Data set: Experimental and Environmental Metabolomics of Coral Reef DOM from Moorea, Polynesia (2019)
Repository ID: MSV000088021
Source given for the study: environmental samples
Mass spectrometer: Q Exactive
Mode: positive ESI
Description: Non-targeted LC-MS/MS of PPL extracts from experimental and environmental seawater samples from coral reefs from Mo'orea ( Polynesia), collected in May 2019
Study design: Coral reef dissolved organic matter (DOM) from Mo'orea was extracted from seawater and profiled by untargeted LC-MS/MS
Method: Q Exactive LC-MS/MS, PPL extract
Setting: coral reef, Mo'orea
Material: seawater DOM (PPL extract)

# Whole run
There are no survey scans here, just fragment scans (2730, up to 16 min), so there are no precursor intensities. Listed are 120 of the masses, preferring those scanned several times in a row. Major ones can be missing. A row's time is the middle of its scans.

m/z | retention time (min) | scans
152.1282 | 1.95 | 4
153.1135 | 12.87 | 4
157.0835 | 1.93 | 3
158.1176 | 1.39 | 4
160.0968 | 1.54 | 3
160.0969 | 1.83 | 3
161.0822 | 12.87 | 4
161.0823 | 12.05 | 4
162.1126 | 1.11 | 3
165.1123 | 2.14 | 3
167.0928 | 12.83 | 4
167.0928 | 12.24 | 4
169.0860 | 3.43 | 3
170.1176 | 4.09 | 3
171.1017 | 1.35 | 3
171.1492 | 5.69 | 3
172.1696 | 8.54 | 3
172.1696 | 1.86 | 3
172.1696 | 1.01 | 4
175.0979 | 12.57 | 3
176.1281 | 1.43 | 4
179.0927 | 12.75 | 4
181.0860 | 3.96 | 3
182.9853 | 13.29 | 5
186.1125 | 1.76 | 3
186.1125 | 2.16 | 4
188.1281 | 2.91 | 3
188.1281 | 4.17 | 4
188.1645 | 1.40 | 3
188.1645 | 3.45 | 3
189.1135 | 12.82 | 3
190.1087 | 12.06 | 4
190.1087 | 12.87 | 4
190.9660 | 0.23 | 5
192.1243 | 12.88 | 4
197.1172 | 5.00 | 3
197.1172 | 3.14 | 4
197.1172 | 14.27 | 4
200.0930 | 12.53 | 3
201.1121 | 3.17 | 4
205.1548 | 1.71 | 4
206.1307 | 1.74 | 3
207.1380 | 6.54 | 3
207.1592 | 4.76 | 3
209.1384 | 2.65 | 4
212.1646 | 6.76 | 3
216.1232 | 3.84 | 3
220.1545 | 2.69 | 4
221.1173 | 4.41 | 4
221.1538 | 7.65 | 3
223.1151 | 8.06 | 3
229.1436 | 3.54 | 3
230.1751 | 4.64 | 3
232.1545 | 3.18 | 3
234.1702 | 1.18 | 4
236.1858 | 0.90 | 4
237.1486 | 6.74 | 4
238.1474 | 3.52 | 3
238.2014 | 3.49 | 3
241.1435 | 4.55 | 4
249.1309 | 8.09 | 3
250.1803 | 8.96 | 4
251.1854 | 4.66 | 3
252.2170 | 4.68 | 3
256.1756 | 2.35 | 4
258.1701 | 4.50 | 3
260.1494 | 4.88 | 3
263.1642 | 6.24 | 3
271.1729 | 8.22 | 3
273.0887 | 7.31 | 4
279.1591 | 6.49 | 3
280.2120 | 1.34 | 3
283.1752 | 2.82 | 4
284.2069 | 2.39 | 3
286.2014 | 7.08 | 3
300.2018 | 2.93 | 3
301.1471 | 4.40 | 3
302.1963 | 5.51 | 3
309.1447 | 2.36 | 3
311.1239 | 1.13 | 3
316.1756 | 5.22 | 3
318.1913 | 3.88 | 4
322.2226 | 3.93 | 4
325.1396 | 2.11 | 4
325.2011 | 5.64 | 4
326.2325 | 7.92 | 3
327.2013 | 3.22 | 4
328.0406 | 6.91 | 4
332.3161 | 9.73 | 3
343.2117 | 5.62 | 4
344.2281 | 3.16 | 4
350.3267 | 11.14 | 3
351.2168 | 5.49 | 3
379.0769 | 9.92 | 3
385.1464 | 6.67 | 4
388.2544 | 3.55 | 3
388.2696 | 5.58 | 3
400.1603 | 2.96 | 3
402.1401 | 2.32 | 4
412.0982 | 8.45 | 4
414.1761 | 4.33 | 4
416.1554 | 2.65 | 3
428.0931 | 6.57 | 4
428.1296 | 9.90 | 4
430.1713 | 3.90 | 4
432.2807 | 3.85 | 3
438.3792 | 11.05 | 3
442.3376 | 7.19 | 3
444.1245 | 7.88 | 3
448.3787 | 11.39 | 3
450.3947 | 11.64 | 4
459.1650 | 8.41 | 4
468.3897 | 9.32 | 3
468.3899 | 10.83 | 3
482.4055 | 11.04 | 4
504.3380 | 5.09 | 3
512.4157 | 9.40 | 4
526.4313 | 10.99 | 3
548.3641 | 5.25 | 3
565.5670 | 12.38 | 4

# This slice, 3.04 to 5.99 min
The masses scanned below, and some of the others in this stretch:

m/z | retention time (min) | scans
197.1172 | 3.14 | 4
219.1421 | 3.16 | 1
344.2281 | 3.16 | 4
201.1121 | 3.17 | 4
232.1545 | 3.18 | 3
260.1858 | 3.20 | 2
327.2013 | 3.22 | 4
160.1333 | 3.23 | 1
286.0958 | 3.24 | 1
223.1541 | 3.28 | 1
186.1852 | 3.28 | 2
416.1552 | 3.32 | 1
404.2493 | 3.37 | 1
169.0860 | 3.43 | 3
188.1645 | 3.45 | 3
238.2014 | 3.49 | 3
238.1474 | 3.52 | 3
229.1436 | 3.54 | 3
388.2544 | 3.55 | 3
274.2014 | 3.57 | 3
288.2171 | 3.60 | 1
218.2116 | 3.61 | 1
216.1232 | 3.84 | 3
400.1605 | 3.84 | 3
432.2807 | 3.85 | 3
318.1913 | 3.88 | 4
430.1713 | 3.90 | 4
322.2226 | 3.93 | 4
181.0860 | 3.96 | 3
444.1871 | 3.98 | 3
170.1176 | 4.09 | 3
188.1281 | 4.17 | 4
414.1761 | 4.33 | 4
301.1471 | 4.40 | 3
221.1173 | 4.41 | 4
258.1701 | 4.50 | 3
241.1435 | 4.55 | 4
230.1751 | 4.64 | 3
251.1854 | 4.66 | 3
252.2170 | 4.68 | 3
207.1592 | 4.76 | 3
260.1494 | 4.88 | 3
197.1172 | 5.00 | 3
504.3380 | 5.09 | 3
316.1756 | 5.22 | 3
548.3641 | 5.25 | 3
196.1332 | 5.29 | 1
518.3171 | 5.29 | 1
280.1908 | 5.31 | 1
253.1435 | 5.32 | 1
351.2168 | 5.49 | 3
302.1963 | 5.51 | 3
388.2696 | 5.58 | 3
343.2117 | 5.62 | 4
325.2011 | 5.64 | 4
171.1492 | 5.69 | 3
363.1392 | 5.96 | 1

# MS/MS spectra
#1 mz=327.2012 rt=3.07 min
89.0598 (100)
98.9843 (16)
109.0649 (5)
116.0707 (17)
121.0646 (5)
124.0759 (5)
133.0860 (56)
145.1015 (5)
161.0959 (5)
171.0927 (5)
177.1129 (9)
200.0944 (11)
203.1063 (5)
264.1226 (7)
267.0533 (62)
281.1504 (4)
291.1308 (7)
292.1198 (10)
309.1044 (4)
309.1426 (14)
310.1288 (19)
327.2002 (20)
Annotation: Likely heptaethylene glycol, OCCOCCOCCOCCOCCOCCOCCO or a close isomer (C14H30O8, [M+H]+).
Ranked candidates for C14H30O8 [M+H]+:
  heptaethylene glycol, OCCOCCOCCOCCOCCOCCOCCO: 18%
  other: 82%
Peaks:
  89.0598 = C4H9O2+
  109.0649 = C7H9O+
  121.0646 = C8H9O+
  133.0860 = C6H13O3+ (C8H18O5 lost)
  145.1015 = C11H13+
  161.0959 = C11H13O+
  177.1129 = C8H17O4+ (C6H14O4 lost)
  327.2002 = C14H31O8+ (precursor)

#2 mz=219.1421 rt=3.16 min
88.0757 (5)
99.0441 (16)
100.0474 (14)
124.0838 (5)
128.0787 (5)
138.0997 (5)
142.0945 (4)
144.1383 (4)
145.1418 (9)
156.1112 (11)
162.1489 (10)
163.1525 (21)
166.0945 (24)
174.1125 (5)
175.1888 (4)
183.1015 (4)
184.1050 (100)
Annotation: Ion formula C10H20NO4+; adduct and structure open. What was isolated is the M+1 isotope of that ion.

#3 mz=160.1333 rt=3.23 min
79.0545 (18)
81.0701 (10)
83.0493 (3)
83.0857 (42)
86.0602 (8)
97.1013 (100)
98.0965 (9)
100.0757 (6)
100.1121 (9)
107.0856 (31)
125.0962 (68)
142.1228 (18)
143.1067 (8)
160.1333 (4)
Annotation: Ion formula C8H18NO2+; adduct and structure open.
Peaks:
  79.0545 = C6H7+
  81.0701 = C6H9+
  83.0857 = C6H11+ (C2H7NO2 lost)
  86.0602 = C4H8NO+ (C4H10O lost)
  97.1013 = C7H13+ (CH5NO2 lost)
  98.0965 = C6H12N+ (C2H6O2 lost)
  100.0757 = C5H10NO+ (C3H8O lost)
  100.1121 = C6H14N+ (C2H4O2 lost)
  107.0856 = C8H11+ (2 H2O + NH3 lost)
  125.0962 = C8H13O+ (H2O + NH3 lost)
  142.1228 = C8H16NO+ (H2O lost)
  143.1067 = C8H15O2+ (NH3 lost)
  160.1333 = C8H18NO2+ (precursor)

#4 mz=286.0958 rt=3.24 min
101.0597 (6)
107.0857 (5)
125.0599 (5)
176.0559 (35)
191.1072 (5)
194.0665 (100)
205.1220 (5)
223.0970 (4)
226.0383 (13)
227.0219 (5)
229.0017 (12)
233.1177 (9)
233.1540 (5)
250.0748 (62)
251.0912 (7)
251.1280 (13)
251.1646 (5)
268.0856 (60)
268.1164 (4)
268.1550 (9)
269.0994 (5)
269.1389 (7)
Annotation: Mass differences fit H2O to 268.0856, 2 H2O to 250.0748. Ranked ion formulas (unconfirmed): C9H20NO7S+ 0.82. Top candidate: [M+H]+ of C9H19NO7S. Under C9H20NO7S+: fragments: 268.0856 C9H18NO6S+, 250.0748 C9H16NO5S+, 227.0219 C6H11O7S+, 226.0383 C6H12NO6S+, 194.0665 C6H12NO6+, 176.0559 C6H10NO5+, 125.0599 C7H9O2+, 107.0857 C8H11+, 101.0597 C5H9O2+.

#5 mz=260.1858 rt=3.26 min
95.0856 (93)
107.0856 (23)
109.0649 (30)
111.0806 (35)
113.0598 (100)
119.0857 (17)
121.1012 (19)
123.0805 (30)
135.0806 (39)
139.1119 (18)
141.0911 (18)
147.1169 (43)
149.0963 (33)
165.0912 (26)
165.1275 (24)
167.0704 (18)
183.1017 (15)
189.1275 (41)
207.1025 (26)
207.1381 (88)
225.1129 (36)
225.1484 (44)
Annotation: Likely formula C13H22O4 ([M+NH4]+, ion C13H26NO4+).
Peaks:
  95.0856 = C7H11+ (C6H15NO4 lost)
  107.0856 = C8H11+
  109.0649 = C7H9O+
  111.0806 = C7H11O+ (C6H15NO3 lost)
  113.0598 = C6H9O2+ (C7H17NO2 lost)
  119.0857 = C9H11+
  135.0806 = C9H11O+
  139.1119 = C9H15O+ (C4H11NO3 lost)
  141.0911 = C8H13O2+ (C5H13NO2 lost)
  147.1169 = C11H15+
  149.0963 = C10H13O+
  165.0912 = C10H13O2+
  165.1275 = C11H17O+
  183.1017 = C10H15O3+
  189.1275 = C13H17O+
  207.1381 = C13H19O2+ (2 H2O + NH3 lost)
  225.1484 = C13H21O3+ (H2O + NH3 lost)

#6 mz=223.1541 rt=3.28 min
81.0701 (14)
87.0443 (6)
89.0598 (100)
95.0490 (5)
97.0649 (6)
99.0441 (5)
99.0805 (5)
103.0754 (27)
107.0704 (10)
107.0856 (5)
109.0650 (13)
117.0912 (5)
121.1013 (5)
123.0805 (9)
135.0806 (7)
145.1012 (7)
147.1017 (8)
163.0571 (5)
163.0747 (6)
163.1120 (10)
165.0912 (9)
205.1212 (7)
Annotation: Likely formula C10H22O5 ([M+H]+, ion C10H23O5+).
Ranked candidates for C10H22O5 [M+H]+:
  CC(O)COC(C)COCCOCCO (in silico): 16%
  2-[2-[2-(2-hydroxyethoxy)ethoxy]propoxy]propan-1-ol, CC(CO)OCC(C)OCCOCCO: 8%
  CC(CO)OC(C)COCCOCCO (in silico): 3%
  other: 73%
Peaks:
  81.0701 = C6H9+
  87.0443 = C4H7O2+
  89.0598 = C4H9O2+ (C6H14O3 lost)
  95.0490 = C6H7O+
  97.0649 = C6H9O+
  99.0441 = C5H7O2+
  99.0805 = C6H11O+
  103.0754 = C5H11O2+ (C5H12O3 lost)
  107.0704 = C4H11O3+ (C6H12O2 lost)
  107.0856 = C8H11+
  109.0650 = C7H9O+
  117.0912 = C6H13O2+ (C4H10O3 lost)
  135.0806 = C9H11O+
  147.1017 = C7H15O3+ (C3H8O2 lost)

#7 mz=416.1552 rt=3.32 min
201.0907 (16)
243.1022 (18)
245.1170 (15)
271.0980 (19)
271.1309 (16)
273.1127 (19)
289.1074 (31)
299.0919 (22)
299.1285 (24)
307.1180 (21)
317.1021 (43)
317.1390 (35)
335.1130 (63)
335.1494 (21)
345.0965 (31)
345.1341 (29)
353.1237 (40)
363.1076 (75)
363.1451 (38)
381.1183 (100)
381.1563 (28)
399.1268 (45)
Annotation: Likely formula C18H22O10 ([M+NH4]+, ion C18H26NO10+).
Peaks:
  201.0907 = C13H13O2+
  243.1022 = C15H15O3+
  245.1170 = C15H17O3+ (C3H9NO7 lost)
  273.1127 = C16H17O4+
  289.1074 = C16H17O5+
  299.0919 = C17H15O5+
  307.1180 = C16H19O6+ (C2H7NO4 lost)
  317.1021 = C17H17O6+
  335.1130 = C17H19O7+
  345.0965 = C18H17O7+
  353.1237 = C17H21O8+ (CH5NO2 lost)
  363.1076 = C18H19O8+ (2 H2O + NH3 lost)
  381.1183 = C18H21O9+ (H2O + NH3 lost)

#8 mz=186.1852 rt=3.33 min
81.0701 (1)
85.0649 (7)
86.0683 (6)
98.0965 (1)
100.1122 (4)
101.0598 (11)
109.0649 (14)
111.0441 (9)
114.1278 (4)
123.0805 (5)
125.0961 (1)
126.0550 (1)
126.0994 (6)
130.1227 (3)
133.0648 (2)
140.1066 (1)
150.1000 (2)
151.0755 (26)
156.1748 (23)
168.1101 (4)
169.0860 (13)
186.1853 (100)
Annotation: Likely formula C11H23NO ([M+H]+, ion C11H24NO+).

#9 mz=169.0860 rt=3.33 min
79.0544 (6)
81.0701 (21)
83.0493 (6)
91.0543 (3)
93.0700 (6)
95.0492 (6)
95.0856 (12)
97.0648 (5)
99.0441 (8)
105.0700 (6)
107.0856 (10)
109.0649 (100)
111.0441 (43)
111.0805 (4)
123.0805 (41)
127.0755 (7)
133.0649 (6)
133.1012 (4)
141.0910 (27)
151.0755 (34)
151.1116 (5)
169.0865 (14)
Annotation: Ion formula C9H13O3+; adduct and structure open.
Peaks:
  79.0544 = C6H7+ (C3H6O3 lost)
  81.0701 = C6H9+ (C3H4O3 lost)
  83.0493 = C5H7O+ (C4H6O2 lost)
  93.0700 = C7H9+ (C2H4O3 lost)
  95.0492 = C6H7O+ (C3H6O2 lost)
  95.0856 = C7H11+ (C2H2O3 lost)
  97.0648 = C6H9O+ (C3H4O2 lost)
  99.0441 = C5H7O2+ (C4H6O lost)
  105.0700 = C8H9+ (CH2O2 + H2O lost)
  107.0856 = C8H11+ (CH2O3 lost)
  109.0649 = C7H9O+ (C2H4O2 lost)
  111.0441 = C6H7O2+ (C3H6O lost)
  127.0755 = C7H11O2+ (C2H2O lost)
  133.0649 = C9H9O+ (2 H2O lost)
  141.0910 = C8H13O2+ (CO lost)
  151.0755 = C9H11O2+ (H2O lost)
  169.0865 = C9H13O3+ (precursor)

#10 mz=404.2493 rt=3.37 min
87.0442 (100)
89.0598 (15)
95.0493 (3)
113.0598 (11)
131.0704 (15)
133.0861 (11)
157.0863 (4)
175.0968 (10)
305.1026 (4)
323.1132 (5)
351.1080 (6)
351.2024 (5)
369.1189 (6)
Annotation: Ion formula probably C16H38NO10+. Another ion of the same compound would help confirm this.
Peaks:
  87.0442 = C4H7O2+
  89.0598 = C4H9O2+
  113.0598 = C6H9O2+
  131.0704 = C6H11O3+
  133.0861 = C6H13O3+
  157.0863 = C8H13O3+
  175.0968 = C8H15O4+
  351.2024 = C16H31O8+ (2 H2O + NH3 lost)

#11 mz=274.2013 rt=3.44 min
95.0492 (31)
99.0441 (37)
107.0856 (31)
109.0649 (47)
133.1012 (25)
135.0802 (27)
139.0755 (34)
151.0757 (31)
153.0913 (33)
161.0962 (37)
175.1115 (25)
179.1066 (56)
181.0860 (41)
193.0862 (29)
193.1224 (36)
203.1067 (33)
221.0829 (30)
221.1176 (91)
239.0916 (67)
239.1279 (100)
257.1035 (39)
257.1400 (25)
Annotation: Ion formula C14H28NO4+; adduct and structure open.

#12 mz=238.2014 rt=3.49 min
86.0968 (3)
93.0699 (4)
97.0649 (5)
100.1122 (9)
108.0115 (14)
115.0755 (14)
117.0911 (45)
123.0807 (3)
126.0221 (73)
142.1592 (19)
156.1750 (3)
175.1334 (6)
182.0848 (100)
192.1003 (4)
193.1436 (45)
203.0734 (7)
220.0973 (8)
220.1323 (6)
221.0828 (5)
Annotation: Ion formula probably C11H28NO4+. A better scan would help confirm this.

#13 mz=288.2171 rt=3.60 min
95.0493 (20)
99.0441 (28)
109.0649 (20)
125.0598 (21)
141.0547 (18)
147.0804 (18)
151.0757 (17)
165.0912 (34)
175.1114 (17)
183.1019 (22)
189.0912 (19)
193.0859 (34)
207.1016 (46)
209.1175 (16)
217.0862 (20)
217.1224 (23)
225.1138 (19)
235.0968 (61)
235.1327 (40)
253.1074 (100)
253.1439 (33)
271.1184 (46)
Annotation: Ion formula probably C15H30NO4+. Another ion of the same compound would help confirm this. Some main peaks are unassigned, so the spectrum may be mixed.

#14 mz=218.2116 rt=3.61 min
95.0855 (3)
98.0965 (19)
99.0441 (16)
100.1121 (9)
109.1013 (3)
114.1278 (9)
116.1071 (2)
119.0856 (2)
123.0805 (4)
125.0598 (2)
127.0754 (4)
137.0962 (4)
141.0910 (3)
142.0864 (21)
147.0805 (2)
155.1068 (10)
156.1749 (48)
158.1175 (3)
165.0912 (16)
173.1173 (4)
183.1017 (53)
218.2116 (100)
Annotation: Ion formula probably C12H28NO2+.

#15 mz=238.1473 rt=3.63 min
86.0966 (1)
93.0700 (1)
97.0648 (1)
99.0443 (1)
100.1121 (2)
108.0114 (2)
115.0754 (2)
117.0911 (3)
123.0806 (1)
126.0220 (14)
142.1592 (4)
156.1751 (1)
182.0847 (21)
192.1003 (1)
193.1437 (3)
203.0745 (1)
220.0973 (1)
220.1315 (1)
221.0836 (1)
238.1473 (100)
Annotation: [M+H]+ of C10H23NO3S, probably 2-(dibutylamino)ethanesulfonic acid, CCCCN(CCCC)CCS(=O)(=O)O. Likely class: Organic sulfonic acids and derivatives.
Ranked candidates for C10H23NO3S [M+H]+:
  2-(dibutylamino)ethanesulfonic acid, CCCCN(CCCC)CCS(=O)(=O)O: 72%
  other: 28%
Peaks:
  99.0443 = C5H7O2+
  100.1121 = C6H14N+ (C4H10O3S lost)
  108.0114 = C2H6NO2S+ (C8H18O lost)
  115.0754 = C6H11O2+
  117.0911 = C6H13O2+ (C4H11NOS lost)
  126.0220 = C2H8NO3S+ (C8H16 lost)
  142.1592 = C9H20N+ (*CN(CCCC)CCCC)
  182.0847 = C6H16NO3S+ (*N(CCCC)CCS(=O)(=O)O)
  238.1473 = C10H24NO3S+ (precursor)

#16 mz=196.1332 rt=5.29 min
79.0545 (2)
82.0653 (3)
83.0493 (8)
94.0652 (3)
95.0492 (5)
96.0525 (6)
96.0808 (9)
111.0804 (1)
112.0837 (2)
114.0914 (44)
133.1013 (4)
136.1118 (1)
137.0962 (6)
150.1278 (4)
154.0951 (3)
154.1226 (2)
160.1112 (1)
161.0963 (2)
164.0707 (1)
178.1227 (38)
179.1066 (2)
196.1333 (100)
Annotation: Ion formula C11H18NO2+; adduct and structure open.
Peaks:
  82.0653 = C5H8N+ (C6H10O2 lost)
  83.0493 = C5H7O+ (C6H11NO lost)
  94.0652 = C6H8N+ (C5H10O2 lost)
  95.0492 = C6H7O+ (C5H11NO lost)
  96.0808 = C6H10N+ (C5H8O2 lost)
  114.0914 = C6H12NO+ (C5H6O lost)
  133.1013 = C10H13+ (CH5NO2 lost)
  137.0962 = C9H13O+ (C2H5NO lost)
  150.1278 = C10H16N+ (CH2O2 lost)
  154.1226 = C9H16NO+ (C2H2O lost)
  178.1227 = C11H16NO+ (H2O lost)
  179.1066 = C11H15O2+ (NH3 lost)
  196.1333 = C11H18NO2+ (precursor)

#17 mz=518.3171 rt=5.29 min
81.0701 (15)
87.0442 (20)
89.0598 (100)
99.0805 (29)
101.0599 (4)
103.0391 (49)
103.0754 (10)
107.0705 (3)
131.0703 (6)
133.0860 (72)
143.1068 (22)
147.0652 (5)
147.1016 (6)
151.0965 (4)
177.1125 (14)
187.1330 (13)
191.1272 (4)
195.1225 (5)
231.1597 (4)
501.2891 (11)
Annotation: Likely formula C22H44O12 ([M+NH4]+, ion C22H48NO12+).
Peaks:
  81.0701 = C6H9+
  87.0442 = C4H7O2+
  89.0598 = C4H9O2+
  99.0805 = C6H11O+
  101.0599 = C5H9O2+
  103.0391 = C4H7O3+
  103.0754 = C5H11O2+
  131.0703 = C6H11O3+
  133.0860 = C6H13O3+
  143.1068 = C8H15O2+
  147.0652 = C6H11O4+
  147.1016 = C7H15O3+
  177.1125 = C8H17O4+
  187.1330 = C10H19O3+
  195.1225 = C8H19O5+

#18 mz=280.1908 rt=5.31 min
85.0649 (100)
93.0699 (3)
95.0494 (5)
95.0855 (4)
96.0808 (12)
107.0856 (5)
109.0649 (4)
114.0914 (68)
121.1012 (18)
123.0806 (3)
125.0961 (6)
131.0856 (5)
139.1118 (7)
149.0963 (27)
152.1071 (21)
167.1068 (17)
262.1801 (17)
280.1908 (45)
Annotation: Ion formula C16H26NO3+; adduct and structure open.
Peaks:
  85.0649 = C5H9O+ (C11H17NO2 lost)
  95.0494 = C6H7O+ (C10H19NO2 lost)
  96.0808 = C6H10N+ (C10H16O3 lost)
  107.0856 = C8H11+ (C8H15NO3 lost)
  109.0649 = C7H9O+ (C9H17NO2 lost)
  114.0914 = C6H12NO+ (C10H14O2 lost)
  125.0961 = C8H13O+ (C8H13NO2 lost)
  131.0856 = C10H11+ (C6H15NO3 lost)
  139.1118 = C9H15O+ (C7H11NO2 lost)
  149.0963 = C10H13O+ (C6H13NO2 lost)
  152.1071 = C9H14NO+ (C7H12O2 lost)
  167.1068 = C10H15O2+ (C6H11NO lost)
  262.1801 = C16H24NO2+ (H2O lost)
  280.1908 = C16H26NO3+ (precursor)

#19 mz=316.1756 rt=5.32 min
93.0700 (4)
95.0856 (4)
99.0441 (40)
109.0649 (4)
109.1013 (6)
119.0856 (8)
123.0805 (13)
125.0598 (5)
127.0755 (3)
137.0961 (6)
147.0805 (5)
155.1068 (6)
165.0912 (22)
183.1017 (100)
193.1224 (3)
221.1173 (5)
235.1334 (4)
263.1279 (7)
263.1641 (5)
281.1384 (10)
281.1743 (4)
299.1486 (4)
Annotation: Likely formula C15H22O6 ([M+NH4]+, ion C15H26NO6+).
Peaks:
  93.0700 = C7H9+
  95.0856 = C7H11+
  99.0441 = C5H7O2+
  109.1013 = C8H13+
  119.0856 = C9H11+ (C6H15NO6 lost)
  125.0598 = C7H9O2+ (C8H17NO4 lost)
  137.0961 = C9H13O+ (C6H13NO5 lost)
  147.0805 = C10H11O+
  155.1068 = C9H15O2+ (C6H11NO4 lost)
  165.0912 = C10H13O2+ (C5H13NO4 lost)
  183.1017 = C10H15O3+ (C5H11NO3 lost)
  221.1173 = C13H17O3+
  263.1279 = C15H19O4+ (2 H2O + NH3 lost)
  281.1384 = C15H21O5+ (H2O + NH3 lost)

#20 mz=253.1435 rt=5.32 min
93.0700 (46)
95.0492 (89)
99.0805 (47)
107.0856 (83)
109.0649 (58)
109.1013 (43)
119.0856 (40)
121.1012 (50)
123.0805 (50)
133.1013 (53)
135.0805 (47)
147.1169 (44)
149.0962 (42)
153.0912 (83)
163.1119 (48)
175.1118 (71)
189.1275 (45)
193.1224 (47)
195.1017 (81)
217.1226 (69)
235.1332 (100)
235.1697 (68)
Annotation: Ion formula C14H21O4+; adduct and structure open.
Peaks:
  93.0700 = C7H9+ (C7H12O4 lost)
  95.0492 = C6H7O+ (C8H14O3 lost)
  99.0805 = C6H11O+ (C8H10O3 lost)
  107.0856 = C8H11+ (C6H10O4 lost)
  109.0649 = C7H9O+ (C7H12O3 lost)
  109.1013 = C8H13+ (C6H8O4 lost)
  119.0856 = C9H11+ (C5H10O4 lost)
  133.1013 = C10H13+ (C4H8O4 lost)
  135.0805 = C9H11O+ (C5H10O3 lost)
  147.1169 = C11H15+ (C3H6O4 lost)
  149.0962 = C10H13O+ (C4H8O3 lost)
  153.0912 = C9H13O2+ (C5H8O2 lost)
  163.1119 = C11H15O+ (C3H6O3 lost)
  175.1118 = C12H15O+ (C2H6O3 lost)
  189.1275 = C13H17O+ (CH2O2 + H2O lost)
  193.1224 = C12H17O2+ (C2H4O2 lost)
  195.1017 = C11H15O3+ (C3H6O lost)
  217.1226 = C14H17O2+ (2 H2O lost)
  235.1332 = C14H19O3+ (H2O lost)

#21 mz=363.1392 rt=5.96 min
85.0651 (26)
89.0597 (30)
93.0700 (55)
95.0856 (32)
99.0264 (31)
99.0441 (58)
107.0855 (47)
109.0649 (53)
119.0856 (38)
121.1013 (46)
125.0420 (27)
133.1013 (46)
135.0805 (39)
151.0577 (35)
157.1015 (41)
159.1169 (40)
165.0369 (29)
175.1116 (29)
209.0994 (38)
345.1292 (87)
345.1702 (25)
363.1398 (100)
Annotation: Mass differences fit H2O to 345.1292. By mass alone: 159.1169 C12H15+, 157.1015 C12H13+, 135.0805 C9H11O+, 133.1013 C10H13+, 119.0856 C9H11+, 109.0649 C7H9O+, 107.0855 C8H11+, 99.0441 C5H7O2+, 95.0856 C7H11+, 93.0700 C7H9+, 89.0597 C4H9O2+, 85.0651 C5H9O+. Ranked ion formulas (unconfirmed): C17H28ClO4S+ 0.10.

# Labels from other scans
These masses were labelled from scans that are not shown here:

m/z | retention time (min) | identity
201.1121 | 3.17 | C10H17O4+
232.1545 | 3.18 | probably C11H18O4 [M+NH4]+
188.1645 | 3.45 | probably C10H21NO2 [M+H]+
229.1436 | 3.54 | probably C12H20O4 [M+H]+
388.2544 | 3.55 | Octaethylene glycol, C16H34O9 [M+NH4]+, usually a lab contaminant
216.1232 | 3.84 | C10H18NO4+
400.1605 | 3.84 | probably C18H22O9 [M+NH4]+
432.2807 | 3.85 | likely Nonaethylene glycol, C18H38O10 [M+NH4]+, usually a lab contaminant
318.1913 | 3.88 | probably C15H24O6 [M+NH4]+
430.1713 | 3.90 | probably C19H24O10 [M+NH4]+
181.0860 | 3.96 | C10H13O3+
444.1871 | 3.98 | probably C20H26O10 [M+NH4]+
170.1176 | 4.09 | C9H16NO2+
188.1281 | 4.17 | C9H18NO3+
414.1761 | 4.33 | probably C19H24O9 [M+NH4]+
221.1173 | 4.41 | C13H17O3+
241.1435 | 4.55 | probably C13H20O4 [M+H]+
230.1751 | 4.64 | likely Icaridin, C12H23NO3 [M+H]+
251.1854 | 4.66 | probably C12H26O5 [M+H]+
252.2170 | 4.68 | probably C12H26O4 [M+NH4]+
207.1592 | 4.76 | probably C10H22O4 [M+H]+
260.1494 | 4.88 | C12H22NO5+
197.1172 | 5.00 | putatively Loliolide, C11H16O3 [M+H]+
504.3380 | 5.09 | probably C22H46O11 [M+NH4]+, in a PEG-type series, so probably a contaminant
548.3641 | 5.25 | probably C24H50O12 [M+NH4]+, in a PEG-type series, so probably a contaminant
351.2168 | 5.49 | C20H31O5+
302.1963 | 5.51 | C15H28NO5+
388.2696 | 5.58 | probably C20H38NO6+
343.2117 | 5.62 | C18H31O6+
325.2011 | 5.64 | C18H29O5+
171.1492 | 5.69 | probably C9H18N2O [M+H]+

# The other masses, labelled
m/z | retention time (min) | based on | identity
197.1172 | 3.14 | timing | probably [M+H-H2O]+ of the molecule that gives 232.1545 (C11H18O4)
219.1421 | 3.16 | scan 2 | perhaps an isotope peak of C10H20NO4+
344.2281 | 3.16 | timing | probably [M+NH4]+ of the molecule that gives 327.2013 (likely heptaethylene glycol or an isomer), usually a lab contaminant
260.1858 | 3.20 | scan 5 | probably C13H22O4 [M+NH4]+
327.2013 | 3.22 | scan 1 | likely heptaethylene glycol or an isomer, C14H30O8 [M+H]+, usually a lab contaminant
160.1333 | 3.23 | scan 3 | C8H18NO2+
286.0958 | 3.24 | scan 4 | no label
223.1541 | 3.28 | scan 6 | probably C10H22O5 [M+H]+, in a PEG-type series, so probably a contaminant
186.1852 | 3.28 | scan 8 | probably C11H23NO [M+H]+
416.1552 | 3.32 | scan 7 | probably C18H22O10 [M+NH4]+
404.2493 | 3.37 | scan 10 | tentatively C16H38NO10+, in a PEG-type series, so probably a contaminant
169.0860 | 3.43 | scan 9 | C9H13O3+
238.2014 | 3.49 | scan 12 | tentatively C11H28NO4+
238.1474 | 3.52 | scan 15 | likely 2-(dibutylamino)ethanesulfonic acid, C10H23NO3S [M+H]+
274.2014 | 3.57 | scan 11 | probably C14H28NO4+
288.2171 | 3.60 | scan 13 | tentatively C15H30NO4+ (the spectrum may be mixed)
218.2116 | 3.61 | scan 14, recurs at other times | tentatively C12H28NO2+ (perhaps background, or a peak's tail)
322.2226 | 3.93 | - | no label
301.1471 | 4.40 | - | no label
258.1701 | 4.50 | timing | probably [M+NH4]+ of the molecule that gives 241.1435 (C13H20O4)
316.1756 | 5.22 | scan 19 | probably C15H22O6 [M+NH4]+
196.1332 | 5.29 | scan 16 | C11H18NO2+
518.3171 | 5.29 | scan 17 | probably C22H44O12 [M+NH4]+
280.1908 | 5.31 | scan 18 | C16H26NO3+
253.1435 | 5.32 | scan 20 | C14H21O4+
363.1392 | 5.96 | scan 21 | no label

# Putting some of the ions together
- At 3.18 min, 2 masses probably come from one molecule, C11H18O4: 232.1545 [M+NH4]+ and 197.1172 [M+H-H2O]+.
- At 3.22 min, 2 masses probably come from one molecule, likely heptaethylene glycol or an isomer (C14H30O8), usually a lab contaminant: 327.2013 [M+H]+ and 344.2281 [M+NH4]+.
- At 4.55 min, 2 masses probably come from one molecule, C13H20O4: 241.1435 [M+H]+ and 258.1701 [M+NH4]+.